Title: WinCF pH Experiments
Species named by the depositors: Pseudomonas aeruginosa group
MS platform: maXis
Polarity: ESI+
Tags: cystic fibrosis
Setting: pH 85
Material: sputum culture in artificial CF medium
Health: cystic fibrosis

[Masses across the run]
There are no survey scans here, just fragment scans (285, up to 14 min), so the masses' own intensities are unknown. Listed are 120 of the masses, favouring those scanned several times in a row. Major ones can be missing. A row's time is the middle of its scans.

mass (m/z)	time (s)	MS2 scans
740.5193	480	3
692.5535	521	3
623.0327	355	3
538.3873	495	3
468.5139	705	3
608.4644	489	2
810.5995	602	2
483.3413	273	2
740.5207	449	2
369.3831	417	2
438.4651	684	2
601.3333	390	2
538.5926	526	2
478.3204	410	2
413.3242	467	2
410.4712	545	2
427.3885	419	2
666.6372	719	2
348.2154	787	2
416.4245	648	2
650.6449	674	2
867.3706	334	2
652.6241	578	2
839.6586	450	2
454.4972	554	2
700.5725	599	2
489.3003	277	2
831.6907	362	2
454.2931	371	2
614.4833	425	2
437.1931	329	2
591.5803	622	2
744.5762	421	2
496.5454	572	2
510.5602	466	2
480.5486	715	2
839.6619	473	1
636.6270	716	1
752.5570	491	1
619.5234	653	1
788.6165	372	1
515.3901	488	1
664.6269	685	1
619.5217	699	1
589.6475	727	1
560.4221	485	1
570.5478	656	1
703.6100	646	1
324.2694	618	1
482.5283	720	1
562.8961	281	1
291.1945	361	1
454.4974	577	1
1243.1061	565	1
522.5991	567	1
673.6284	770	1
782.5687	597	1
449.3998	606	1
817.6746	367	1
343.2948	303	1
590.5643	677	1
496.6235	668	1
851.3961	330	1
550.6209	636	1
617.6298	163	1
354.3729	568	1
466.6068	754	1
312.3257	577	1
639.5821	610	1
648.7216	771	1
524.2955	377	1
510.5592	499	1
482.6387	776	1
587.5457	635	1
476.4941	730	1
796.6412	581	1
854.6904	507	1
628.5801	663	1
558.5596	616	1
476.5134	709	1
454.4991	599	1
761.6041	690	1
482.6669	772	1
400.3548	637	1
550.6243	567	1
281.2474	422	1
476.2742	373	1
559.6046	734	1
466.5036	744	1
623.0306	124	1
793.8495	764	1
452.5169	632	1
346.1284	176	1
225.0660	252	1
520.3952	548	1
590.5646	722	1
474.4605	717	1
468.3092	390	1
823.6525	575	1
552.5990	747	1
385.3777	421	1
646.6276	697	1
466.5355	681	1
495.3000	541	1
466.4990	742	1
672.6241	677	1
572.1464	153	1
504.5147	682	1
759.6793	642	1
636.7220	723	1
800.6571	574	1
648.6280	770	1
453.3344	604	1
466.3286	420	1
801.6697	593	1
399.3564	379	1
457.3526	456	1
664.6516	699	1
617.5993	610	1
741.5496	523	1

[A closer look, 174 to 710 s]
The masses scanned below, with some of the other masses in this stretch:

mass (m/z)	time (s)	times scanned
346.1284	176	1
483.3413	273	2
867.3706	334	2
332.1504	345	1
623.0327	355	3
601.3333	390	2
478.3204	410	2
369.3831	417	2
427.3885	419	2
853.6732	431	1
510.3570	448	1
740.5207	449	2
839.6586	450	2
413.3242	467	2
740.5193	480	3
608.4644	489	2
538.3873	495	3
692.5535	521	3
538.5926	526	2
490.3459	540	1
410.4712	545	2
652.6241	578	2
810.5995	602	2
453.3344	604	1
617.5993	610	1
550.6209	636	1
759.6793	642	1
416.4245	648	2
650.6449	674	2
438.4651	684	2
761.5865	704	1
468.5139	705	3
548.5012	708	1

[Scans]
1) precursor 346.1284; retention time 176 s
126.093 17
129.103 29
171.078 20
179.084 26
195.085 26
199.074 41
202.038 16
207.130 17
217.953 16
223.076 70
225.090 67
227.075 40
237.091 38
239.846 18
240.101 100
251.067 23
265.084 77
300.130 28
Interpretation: Composition C18H20NO6+; not identified further.

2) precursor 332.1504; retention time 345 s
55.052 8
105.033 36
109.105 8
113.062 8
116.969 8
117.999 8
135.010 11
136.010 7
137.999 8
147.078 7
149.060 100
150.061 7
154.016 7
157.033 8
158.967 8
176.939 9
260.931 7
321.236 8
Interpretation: Best ion formula, uncertain: C18H22NO5+. Estimated probability 0.59.
Assigned peaks:
  105.033 = C7H5O+
  149.060 = C9H9O2+

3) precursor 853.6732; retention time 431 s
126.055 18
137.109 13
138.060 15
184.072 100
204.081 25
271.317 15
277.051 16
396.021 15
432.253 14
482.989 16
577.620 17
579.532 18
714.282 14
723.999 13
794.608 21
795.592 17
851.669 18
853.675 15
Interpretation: Best ion formula, uncertain: C47H95N2NaO7P+. This ion alone may not settle the call.

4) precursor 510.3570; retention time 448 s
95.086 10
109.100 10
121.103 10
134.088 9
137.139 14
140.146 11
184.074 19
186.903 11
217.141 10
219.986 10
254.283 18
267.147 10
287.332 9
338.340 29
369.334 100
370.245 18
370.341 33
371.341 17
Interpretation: Best ion formula, uncertain: C25H53NO7P+. Estimated probability 0.80.
Assigned peaks:
  95.086 = C7H11+
  254.283 = C17H36N+
  338.340 = C22H44NO+
  369.334 = C23H45O3+

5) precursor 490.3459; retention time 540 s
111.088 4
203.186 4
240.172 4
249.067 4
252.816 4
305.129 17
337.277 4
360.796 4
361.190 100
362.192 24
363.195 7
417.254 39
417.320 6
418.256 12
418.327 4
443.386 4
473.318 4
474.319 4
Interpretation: Best ion formula, uncertain: C29H49NO3P+. Estimated probability 0.52.
Ranked candidates for C29H45O3P [M+NH4]+:
  CC(C)(C)c1ccc(OP(C)(=O)Oc2ccc(C(C)(C)C)cc2C(C)(C)C)c(C(C)(C)C)c1 24%
  bis(2,4-ditert-butylphenyl) methyl phosphite, COP(Oc1ccc(C(C)(C)C)cc1C(C)(C)C)Oc1ccc(C(C)(C)C)cc1C(C)(C)C 7%
  not listed 69%
Assigned peaks:
  305.129 = C17H22O3P+
  361.190 = C21H30O3P+
  417.254 = C25H38O3P+ loss of C4H11N
  473.318 = C29H46O3P+ loss of NH3

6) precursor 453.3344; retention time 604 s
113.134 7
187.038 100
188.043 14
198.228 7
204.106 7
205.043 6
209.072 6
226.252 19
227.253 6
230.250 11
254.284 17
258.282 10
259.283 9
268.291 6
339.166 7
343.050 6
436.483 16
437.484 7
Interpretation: Best ion formula, uncertain: C30H45O3+. This scan alone may not settle the call. Estimated probability 0.78.
Assigned peaks:
  187.038 = C11H7O3+

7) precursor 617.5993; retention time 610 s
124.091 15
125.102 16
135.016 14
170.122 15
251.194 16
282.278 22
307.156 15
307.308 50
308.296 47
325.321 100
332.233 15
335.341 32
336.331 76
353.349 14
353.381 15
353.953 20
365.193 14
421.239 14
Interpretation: Best ion formula, uncertain: C40H77N2O2+. This scan alone may not settle the call. Some main peaks are unassigned, so the spectrum may be mixed.

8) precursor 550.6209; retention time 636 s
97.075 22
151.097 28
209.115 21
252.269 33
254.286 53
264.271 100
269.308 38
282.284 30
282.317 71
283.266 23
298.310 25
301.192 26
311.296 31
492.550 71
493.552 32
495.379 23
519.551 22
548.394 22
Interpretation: Fragments with one fitting formula: 97.075 C5H9N2+. Formula: undetermined. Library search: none.

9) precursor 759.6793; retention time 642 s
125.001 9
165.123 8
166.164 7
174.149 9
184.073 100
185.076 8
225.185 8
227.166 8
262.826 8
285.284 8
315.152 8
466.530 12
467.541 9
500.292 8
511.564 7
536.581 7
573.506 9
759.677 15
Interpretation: Fragments with one fitting formula: 165.123 C6H17N2O3+. Formula: undetermined. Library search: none.

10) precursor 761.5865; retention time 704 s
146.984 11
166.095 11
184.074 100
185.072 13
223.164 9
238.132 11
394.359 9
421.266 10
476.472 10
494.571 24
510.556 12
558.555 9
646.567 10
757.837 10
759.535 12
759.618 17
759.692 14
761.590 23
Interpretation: Probably PC 34:1, C42H82NO8P, as [M+H]+. What was isolated is the M+1 isotope of that ion. Estimated probability 0.74.

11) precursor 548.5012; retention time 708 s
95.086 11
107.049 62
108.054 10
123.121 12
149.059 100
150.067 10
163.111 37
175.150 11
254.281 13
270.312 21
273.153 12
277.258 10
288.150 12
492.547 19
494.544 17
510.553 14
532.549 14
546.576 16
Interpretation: Best ion formula, uncertain: C35H66NO3+. This scan alone may not settle the call. Estimated probability 0.76.
Ranked candidates for C35H62O3 [M+NH4]+:
  Irganox 1076, CCCCCCCCCCCCCCCCCCOC(=O)CCc1cc(C(C)(C)C)c(O)c(C(C)(C)C)c1 14%
  hexacosyl 3-(4-hydroxyphenyl)propanoate, CCCCCCCCCCCCCCCCCCCCCCCCCCOC(=O)CCc1ccc(O)cc1 5%
  3-(4-hydroxyphenyl)propyl hexacosanoate, CCCCCCCCCCCCCCCCCCCCCCCCCC(=O)OCCCc1ccc(O)cc1 3%
  not listed 78%
Assigned peaks:
  95.086 = C7H11+
  107.049 = C7H7O+
  149.059 = C9H9O2+
  150.067 = C9H10O2+•
  163.111 = C11H15O+

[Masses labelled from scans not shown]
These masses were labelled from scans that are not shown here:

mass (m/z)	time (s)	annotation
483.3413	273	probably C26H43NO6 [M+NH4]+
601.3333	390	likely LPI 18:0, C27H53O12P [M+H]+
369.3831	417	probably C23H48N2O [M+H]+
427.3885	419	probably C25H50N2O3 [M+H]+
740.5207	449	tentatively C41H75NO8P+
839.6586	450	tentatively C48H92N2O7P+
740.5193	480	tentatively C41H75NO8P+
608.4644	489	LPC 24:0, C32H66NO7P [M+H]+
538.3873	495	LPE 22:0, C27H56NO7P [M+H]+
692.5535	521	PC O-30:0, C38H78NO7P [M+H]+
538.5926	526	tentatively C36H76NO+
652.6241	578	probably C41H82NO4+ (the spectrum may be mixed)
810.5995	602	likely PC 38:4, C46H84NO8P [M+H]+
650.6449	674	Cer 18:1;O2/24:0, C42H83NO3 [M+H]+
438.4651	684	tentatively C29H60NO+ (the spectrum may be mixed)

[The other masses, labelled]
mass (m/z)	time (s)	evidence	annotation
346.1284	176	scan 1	probably C18H20NO6+
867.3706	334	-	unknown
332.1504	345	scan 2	tentatively C18H22NO5+
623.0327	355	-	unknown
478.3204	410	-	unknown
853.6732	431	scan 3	tentatively C47H95N2NaO7P+
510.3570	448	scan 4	tentatively C25H53NO7P+
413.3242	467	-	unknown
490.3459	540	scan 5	tentatively C29H49NO3P+
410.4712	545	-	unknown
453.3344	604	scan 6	tentatively C30H45O3+
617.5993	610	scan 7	tentatively C40H77N2O2+ (the spectrum may be mixed)
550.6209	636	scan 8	unknown
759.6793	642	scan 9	unknown
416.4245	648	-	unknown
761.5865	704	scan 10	perhaps an isotope peak of C42H83NO8P+
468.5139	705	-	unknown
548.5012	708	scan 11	tentatively C35H66NO3+